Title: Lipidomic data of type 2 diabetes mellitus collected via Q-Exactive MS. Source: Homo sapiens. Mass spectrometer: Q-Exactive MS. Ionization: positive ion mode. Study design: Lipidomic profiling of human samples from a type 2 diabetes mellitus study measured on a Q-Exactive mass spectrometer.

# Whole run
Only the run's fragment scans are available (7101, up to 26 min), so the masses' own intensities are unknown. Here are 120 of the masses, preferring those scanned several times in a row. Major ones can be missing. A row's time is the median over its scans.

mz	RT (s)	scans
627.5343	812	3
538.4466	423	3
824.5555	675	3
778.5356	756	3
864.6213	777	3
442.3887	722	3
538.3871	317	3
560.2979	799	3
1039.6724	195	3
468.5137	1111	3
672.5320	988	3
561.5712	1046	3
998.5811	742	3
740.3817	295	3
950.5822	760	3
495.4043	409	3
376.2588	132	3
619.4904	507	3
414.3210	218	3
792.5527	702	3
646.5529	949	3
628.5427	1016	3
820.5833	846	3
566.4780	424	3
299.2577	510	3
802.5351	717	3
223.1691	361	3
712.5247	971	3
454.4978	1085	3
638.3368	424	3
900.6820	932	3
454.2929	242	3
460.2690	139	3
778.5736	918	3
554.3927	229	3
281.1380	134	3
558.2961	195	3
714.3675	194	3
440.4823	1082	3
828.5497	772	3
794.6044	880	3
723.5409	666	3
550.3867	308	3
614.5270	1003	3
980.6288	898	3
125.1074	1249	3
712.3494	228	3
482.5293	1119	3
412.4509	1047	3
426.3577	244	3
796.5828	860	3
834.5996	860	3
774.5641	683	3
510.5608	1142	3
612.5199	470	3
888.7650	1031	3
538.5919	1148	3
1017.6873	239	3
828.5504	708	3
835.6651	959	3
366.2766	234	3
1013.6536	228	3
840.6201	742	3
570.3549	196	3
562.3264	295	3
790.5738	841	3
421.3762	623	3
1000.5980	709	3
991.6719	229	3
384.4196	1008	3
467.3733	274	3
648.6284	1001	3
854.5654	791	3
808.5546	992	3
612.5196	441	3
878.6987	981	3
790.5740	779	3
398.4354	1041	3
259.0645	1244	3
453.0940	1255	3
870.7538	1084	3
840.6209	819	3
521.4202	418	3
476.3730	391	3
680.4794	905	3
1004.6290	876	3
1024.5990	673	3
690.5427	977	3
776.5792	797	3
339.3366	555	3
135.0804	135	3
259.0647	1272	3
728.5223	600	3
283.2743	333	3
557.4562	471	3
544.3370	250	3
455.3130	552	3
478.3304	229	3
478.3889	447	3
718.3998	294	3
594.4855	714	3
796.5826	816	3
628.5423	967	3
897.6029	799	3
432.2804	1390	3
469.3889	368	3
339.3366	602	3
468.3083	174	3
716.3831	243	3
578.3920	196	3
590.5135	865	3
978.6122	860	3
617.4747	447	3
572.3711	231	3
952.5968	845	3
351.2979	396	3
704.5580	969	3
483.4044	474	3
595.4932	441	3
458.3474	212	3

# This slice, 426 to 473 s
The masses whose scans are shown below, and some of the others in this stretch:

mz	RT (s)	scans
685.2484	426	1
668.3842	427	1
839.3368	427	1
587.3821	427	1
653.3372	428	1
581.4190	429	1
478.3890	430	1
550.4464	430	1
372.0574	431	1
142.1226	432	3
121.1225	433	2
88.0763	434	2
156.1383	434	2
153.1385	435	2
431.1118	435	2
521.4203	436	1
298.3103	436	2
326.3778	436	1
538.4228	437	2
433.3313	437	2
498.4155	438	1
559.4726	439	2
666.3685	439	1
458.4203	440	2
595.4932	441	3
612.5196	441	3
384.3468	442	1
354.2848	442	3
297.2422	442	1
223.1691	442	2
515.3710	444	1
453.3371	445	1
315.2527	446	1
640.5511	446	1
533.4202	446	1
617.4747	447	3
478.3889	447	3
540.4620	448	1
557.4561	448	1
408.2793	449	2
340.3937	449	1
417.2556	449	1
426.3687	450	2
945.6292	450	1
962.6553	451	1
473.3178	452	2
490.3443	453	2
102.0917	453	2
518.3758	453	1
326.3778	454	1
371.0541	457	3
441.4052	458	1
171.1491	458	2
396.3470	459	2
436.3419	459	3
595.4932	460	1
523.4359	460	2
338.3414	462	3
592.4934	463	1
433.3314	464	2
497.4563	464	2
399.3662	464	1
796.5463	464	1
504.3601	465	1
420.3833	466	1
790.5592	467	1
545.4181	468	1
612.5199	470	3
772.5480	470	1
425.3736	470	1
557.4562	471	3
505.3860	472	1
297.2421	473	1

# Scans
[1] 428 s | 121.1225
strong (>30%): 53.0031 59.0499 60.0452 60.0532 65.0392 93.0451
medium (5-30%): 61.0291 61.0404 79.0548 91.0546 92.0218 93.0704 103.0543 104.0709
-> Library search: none. No formula scored well.

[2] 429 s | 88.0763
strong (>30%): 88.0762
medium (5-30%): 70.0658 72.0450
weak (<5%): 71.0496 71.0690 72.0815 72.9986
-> C4H10NO+; most likely C4H9NO as [M+H]+. No structure assigned.
Peak formulas, by exact mass:
  70.0658 C4H8N+ (H2O lost)
  72.0450 C3H6NO+ (CH4 lost)
  88.0762 C4H10NO+ precursor

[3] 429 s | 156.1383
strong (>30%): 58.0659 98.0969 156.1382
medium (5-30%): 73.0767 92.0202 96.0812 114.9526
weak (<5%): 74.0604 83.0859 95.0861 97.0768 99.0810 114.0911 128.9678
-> [M+H]+ of C9H17NO; best candidate, uncertain: Triacetonamine, CC1(C)CC(=O)CC(C)(C)N1.
Peak formulas, by exact mass:
  58.0659 C3H8N+ (C6H10O lost)
  96.0812 C6H10N+ (C3H8O lost)
  98.0969 C6H12N+ (C3H6O lost)
  156.1382 C9H18NO+ precursor
Structure candidates for C9H17NO [M+H]+, most likely first:
  0.66 Triacetonamine, CC1(C)CC(=O)CC(C)(C)N1
  0.34 something else

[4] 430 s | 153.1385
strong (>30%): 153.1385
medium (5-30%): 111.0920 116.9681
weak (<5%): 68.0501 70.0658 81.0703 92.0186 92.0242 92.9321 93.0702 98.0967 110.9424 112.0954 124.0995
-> Composition C9H17N2+; not identified further.

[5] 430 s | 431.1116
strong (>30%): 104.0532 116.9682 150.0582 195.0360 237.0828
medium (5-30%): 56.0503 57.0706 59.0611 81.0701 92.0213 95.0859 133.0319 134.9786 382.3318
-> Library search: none. No formula scored well. By mass alone: 95.0859 C7H11+, 81.0701 C6H9+, 57.0706 C4H9+.

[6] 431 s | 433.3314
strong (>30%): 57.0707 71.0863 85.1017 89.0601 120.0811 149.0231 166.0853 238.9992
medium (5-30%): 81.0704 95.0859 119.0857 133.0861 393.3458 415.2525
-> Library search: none. No formula scored well. By mass alone: 133.0861 C6H13O3+, 120.0811 C8H10N+, 119.0857 C9H11+, 95.0859 C7H11+, 89.0601 C4H9O2+, 85.1017 C6H13+, 81.0704 C6H9+, 71.0863 C5H11+. Often a marker: 133.0861 (polyethylene glycol unit), 120.0811 (phenylalanine immonium), 89.0601 (polyethylene glycol unit); isomers are possible.

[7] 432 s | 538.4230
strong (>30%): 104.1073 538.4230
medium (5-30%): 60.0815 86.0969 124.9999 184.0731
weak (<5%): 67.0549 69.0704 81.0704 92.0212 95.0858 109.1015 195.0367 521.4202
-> C28H61NO6P+; most likely C28H60NO6P as [M+H]+. No structure assigned. Likely class: Glycerophospholipids.
Peak formulas, by exact mass:
  60.0815 C3H10N+
  81.0704 C6H9+
  86.0969 C5H12N+
  95.0858 C7H11+
  104.1073 C5H14NO+
  124.9999 C2H6O4P+
  184.0731 C5H15NO4P+
  538.4230 C28H61NO6P+ precursor

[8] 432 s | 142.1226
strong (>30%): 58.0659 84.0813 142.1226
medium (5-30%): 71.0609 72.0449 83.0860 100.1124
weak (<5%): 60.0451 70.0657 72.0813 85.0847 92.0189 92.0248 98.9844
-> C8H16NO+; most likely C8H15NO as [M+H]+. No structure assigned.
Peak formulas, by exact mass:
  58.0659 C3H8N+ (C5H8O lost)
  72.0449 C3H6NO+ (C5H10 lost)
  83.0860 C6H11+ (C2H5NO lost)
  84.0813 C5H10N+ (C3H6O lost)
  100.1124 C6H14N+ (C2H2O lost)
  142.1226 C8H16NO+ precursor

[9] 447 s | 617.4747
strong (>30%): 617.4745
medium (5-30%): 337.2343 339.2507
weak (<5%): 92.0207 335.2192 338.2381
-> Best ion formula, uncertain: C36H66NaO6+.

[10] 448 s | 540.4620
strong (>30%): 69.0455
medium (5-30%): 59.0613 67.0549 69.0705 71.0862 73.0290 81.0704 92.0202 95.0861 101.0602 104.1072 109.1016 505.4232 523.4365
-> Best ion formula, uncertain: C32H62NO5+. Some main peaks are unassigned, so the spectrum may be mixed.

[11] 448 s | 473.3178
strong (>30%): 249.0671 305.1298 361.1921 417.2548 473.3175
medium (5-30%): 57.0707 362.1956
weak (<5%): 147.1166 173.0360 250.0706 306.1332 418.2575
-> C29H46O3P+; most likely C29H45O3P as [M+H]+. No structure assigned.

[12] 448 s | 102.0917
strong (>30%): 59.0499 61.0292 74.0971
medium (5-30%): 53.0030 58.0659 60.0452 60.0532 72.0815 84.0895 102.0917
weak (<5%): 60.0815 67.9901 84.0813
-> Best ion formula, uncertain: C5H12NO+. May be an in-source fragment.
Peak formulas, by exact mass:
  58.0659 C3H8N+ (C2H4O lost)
  59.0499 C3H7O+ (C2H5N lost)
  60.0452 C2H6NO+ (C3H6 lost)
  72.0815 C4H10N+ (CH2O lost)
  74.0971 C4H12N+ (CO lost)
  102.0917 C5H12NO+ precursor

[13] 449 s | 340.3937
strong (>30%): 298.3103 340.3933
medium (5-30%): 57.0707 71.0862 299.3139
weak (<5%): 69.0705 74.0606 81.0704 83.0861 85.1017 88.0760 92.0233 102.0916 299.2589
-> Best ion formula, uncertain: C23H50N+.

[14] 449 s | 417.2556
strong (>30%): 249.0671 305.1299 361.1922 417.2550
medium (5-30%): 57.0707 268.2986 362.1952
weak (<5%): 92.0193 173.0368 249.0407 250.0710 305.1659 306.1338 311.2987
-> C25H38O3P+; most likely C25H37O3P as [M+H]+. No structure assigned.

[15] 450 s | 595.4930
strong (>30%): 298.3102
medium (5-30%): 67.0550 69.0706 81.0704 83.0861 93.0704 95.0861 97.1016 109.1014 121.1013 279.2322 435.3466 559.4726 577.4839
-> Best ion formula, uncertain: C36H67O6+. This scan alone may not settle the call.
Peak formulas, by exact mass:
  67.0550 C5H7+
  69.0706 C5H9+
  81.0704 C6H9+
  83.0861 C6H11+
  93.0704 C7H9+
  95.0861 C7H11+
  97.1016 C7H13+
  109.1014 C8H13+
  121.1013 C9H13+
  279.2322 C18H31O2+
  435.3466 C27H47O4+
  559.4726 C36H63O4+ (2 H2O lost)
  577.4839 C36H65O5+ (H2O lost)

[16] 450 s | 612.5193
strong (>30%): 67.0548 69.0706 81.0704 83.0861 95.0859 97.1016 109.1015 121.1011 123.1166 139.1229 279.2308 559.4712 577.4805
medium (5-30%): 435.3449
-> Best ion formula, uncertain: C36H70NO6+.
Peak formulas, by exact mass:
  67.0548 C5H7+
  69.0706 C5H9+
  81.0704 C6H9+
  83.0861 C6H11+
  95.0859 C7H11+
  97.1016 C7H13+
  109.1015 C8H13+
  121.1011 C9H13+
  123.1166 C9H15+

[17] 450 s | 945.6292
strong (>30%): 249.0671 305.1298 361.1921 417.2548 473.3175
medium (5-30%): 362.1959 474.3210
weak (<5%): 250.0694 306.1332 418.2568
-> Comes out with scan 11, and the two masses fit one molecule, C29H45O3P, as [M+H]+ there and [2M+H]+ here. That would make the ion C58H91O6P2+.
Peak formulas, by exact mass:
  361.1921 C14H35O6P2+
  417.2548 C18H43O6P2+

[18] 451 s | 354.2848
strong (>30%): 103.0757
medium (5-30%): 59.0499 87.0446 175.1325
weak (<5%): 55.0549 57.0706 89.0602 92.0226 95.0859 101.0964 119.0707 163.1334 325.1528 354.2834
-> C17H40NO6+; most likely C17H36O6 as [M+NH4]+. No structure assigned. Likely class: Organooxygen compounds.
Peak formulas, by exact mass:
  59.0499 C3H7O+
  87.0446 C4H7O2+
  103.0757 C5H11O2+
  175.1325 C9H19O3+
  354.2834 C17H40NO6+ precursor
Structure candidates for C17H36O6 [M+NH4]+, most likely first:
  0.42 CCCCOCCOCCOCOCCOCCOCCCC
  0.58 something else

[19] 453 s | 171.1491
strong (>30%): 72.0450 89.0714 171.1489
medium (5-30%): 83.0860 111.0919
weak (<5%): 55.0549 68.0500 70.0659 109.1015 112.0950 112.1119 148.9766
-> C9H19N2O+; most likely C9H18N2O as [M+H]+. No structure assigned.
Peak formulas, by exact mass:
  55.0549 C4H7+
  70.0659 C4H8N+
  72.0450 C3H6NO+ (C6H13N lost)
  83.0860 C6H11+ (C3H8N2O lost)
  89.0714 C3H9N2O+ (C6H10 lost)
  111.0919 C6H11N2+ (C3H8O lost)
  171.1489 C9H19N2O+ precursor
Structure candidates for C9H18N2O [M+H]+, most likely first:
  0.28 3-Cyclohexyl-1,1-dimethylurea, CN(C)C(=O)NC1CCCCC1
  0.72 something else

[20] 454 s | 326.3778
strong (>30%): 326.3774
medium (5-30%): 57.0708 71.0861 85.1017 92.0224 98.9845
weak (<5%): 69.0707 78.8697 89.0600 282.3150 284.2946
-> Composition C22H48N+; not identified further. Likely class: Organonitrogen compounds.
Peak formulas, by exact mass:
  57.0708 C4H9+
  69.0707 C5H9+
  71.0861 C5H11+
  85.1017 C6H13+
  326.3774 C22H48N+ precursor

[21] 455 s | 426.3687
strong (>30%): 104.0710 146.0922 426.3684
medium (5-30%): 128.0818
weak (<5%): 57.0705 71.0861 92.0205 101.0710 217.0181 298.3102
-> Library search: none. No formula scored well. By mass alone: 128.0818 C5H10N3O+, 104.0710 C4H10NO2+.

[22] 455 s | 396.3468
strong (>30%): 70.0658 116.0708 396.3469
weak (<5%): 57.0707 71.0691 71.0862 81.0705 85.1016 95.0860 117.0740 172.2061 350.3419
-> Composition C24H46NO3+; not identified further. Likely class: Carboxylic acids and derivatives.
Peak formulas, by exact mass:
  70.0658 C4H8N+
  116.0708 C5H10NO2+
  396.3469 C24H46NO3+ precursor

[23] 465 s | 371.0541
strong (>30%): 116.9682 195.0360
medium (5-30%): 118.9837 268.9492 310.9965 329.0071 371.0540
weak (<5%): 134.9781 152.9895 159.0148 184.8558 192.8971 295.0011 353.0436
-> Likely metal adduct ion.

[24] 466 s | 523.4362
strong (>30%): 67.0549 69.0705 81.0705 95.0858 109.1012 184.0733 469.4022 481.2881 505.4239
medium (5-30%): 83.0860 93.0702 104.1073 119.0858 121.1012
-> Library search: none. No formula scored well. By mass alone: 121.1012 C9H13+, 119.0858 C9H11+, 109.1012 C8H13+, 104.1073 C5H14NO+, 95.0858 C7H11+, 93.0702 C7H9+, 83.0860 C6H11+, 81.0705 C6H9+, 69.0705 C5H9+, 67.0549 C5H7+. Often a marker: 104.1073 (choline); isomers are possible.

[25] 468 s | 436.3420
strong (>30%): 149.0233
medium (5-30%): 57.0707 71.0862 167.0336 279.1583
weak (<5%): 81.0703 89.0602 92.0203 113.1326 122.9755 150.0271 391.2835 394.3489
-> C26H46NO4+; most likely C26H42O4 as [M+NH4]+. No structure assigned. Likely class: Benzene and substituted derivatives.
Peak formulas, by exact mass:
  57.0707 C4H9+
  71.0862 C5H11+
  149.0233 C8H5O3+
  167.0336 C8H7O4+
Structure candidates for C26H42O4 [M+NH4]+, most likely first:
  0.11 Dinonyl phthalate, CCCCCCCCCOC(=O)c1ccccc1C(=O)OCCCCCCCCC
  0.05 Octyl decyl phthalate, CCCCCCCCCCOC(=O)c1ccccc1C(=O)OCCCCCCCC
  0.04 1-O-heptyl 2-O-undecyl benzene-1,2-dicarboxylate, CCCCCCCCCCCOC(=O)c1ccccc1C(=O)OCCCCCCC
  0.03 bis(2-ethylheptyl) benzene-1,2-dicarboxylate, CCCCCC(CC)COC(=O)c1ccccc1C(=O)OCC(CC)CCCCC
  0.77 something else

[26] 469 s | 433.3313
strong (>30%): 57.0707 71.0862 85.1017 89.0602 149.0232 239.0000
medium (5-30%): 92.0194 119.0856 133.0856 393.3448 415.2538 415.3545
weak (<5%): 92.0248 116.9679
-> C27H45O4+; most likely C27H44O4 as [M+H]+. No structure assigned. Likely class: Benzene and substituted derivatives.
Peak formulas, by exact mass:
  57.0707 C4H9+
  71.0862 C5H11+
  85.1017 C6H13+
  119.0856 C9H11+
  149.0232 C8H5O3+
Structure candidates for C27H44O4 [M+H]+, most likely first:
  0.14 CC(C)CCCCCCCOC(=O)c1ccccc1C(=O)OCCCCCCC(C)C
  0.09 2-O-decyl 1-O-nonyl benzene-1,2-dicarboxylate, CCCCCCCCCCOC(=O)c1ccccc1C(=O)OCCCCCCCCC
  0.77 something else

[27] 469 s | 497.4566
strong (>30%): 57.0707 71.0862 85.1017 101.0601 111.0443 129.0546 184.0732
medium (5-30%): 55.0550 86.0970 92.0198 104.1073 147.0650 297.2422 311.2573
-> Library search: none. No formula scored well. By mass alone: 129.0546 C6H9O3+, 111.0443 C6H7O2+, 104.1073 C5H14NO+, 101.0601 C5H9O2+, 86.0970 C5H12N+, 85.1017 C6H13+, 71.0862 C5H11+. Often a marker: 104.1073 (choline); isomers are possible.

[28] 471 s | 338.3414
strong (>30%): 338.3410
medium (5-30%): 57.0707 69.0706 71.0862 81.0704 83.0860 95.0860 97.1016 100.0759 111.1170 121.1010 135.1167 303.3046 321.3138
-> C22H44NO+; most likely C22H43NO as [M+H]+. No structure assigned. Likely class: Fatty Acyls.
Peak formulas, by exact mass:
  57.0707 C4H9+
  69.0706 C5H9+
  71.0862 C5H11+
  81.0704 C6H9+
  83.0860 C6H11+
  95.0860 C7H11+
  97.1016 C7H13+
  100.0759 C5H10NO+
  111.1170 C8H15+
  121.1010 C9H13+
  135.1167 C10H15+
  303.3046 C22H39+ (H2O + NH3 lost)
  338.3410 C22H44NO+ precursor

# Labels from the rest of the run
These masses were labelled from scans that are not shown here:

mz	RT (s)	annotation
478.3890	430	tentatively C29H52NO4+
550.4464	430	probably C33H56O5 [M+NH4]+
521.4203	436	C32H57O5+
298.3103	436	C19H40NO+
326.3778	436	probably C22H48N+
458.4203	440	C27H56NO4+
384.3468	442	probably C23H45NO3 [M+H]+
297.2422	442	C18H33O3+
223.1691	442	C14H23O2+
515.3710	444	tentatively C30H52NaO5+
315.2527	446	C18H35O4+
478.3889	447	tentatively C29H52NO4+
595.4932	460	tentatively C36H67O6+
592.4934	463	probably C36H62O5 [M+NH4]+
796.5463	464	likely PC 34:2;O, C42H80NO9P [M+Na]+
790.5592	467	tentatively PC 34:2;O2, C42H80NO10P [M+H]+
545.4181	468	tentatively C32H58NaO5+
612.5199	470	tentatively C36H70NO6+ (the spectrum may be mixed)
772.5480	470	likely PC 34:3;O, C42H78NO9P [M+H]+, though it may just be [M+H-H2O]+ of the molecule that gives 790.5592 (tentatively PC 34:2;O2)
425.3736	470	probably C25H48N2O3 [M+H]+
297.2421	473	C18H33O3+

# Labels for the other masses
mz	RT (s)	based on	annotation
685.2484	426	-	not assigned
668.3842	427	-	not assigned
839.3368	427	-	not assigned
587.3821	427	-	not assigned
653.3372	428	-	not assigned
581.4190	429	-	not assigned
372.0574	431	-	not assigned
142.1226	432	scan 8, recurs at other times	probably C8H15NO [M+H]+ (perhaps background, or a peak's tail)
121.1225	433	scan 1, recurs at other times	not assigned (perhaps background, or a peak's tail)
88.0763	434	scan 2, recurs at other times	probably C4H9NO [M+H]+ (perhaps background, or a peak's tail)
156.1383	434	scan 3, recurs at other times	tentatively Triacetonamine, C9H17NO [M+H]+, usually a lab contaminant (perhaps background, or a peak's tail)
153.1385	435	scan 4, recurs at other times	probably C9H17N2+ (perhaps background, or a peak's tail)
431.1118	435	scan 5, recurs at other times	not assigned (perhaps background, or a peak's tail)
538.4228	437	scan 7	probably C28H60NO6P [M+H]+
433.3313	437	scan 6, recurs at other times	not assigned (perhaps background, or a peak's tail)
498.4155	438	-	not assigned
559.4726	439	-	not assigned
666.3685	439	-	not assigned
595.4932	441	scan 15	tentatively C36H67O6+
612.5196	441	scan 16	tentatively C36H70NO6+
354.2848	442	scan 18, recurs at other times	probably C17H36O6 [M+NH4]+ (perhaps background, or a peak's tail)
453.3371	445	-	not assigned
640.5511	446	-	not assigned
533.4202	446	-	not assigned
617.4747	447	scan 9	tentatively C36H66NaO6+
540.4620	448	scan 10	tentatively C32H62NO5+ (the spectrum may be mixed)
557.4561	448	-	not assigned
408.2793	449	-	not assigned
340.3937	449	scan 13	tentatively C23H50N+
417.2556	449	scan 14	probably C25H37O3P [M+H]+
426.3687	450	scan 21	not assigned
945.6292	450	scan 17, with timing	probably [2M+H]+ of the molecule that gives 473.3178 (C29H45O3P)
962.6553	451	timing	probably [2M+NH4]+ of the molecule that gives 473.3178 (C29H45O3P)
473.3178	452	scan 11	probably C29H45O3P [M+H]+
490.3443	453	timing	probably [M+NH4]+ of the molecule that gives 473.3178 (C29H45O3P)
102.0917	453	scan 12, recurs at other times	tentatively C5H12NO+ (perhaps background, or a peak's tail)
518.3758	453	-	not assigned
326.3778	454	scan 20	C22H48N+
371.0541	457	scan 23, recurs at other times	probably a metal adduct ion (perhaps background, or a peak's tail)
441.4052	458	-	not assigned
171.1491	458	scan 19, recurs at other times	probably C9H18N2O [M+H]+ (perhaps background, or a peak's tail)
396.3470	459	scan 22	C24H46NO3+
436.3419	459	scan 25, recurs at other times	probably C26H42O4 [M+NH4]+ (perhaps background, or a peak's tail)
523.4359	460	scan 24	not assigned
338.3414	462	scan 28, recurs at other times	probably C22H43NO [M+H]+ (perhaps background, or a peak's tail)
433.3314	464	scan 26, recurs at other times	probably C27H44O4 [M+H]+ (perhaps background, or a peak's tail)
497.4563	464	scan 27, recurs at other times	not assigned (perhaps background, or a peak's tail)
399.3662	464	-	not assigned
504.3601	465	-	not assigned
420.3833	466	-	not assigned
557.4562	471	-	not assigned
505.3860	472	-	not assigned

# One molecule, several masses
- At 452 s, 4 masses probably come from one molecule, C29H45O3P: 473.3178 [M+H]+, 490.3443 [M+NH4]+, 945.6292 [2M+H]+ and 962.6553 [2M+NH4]+.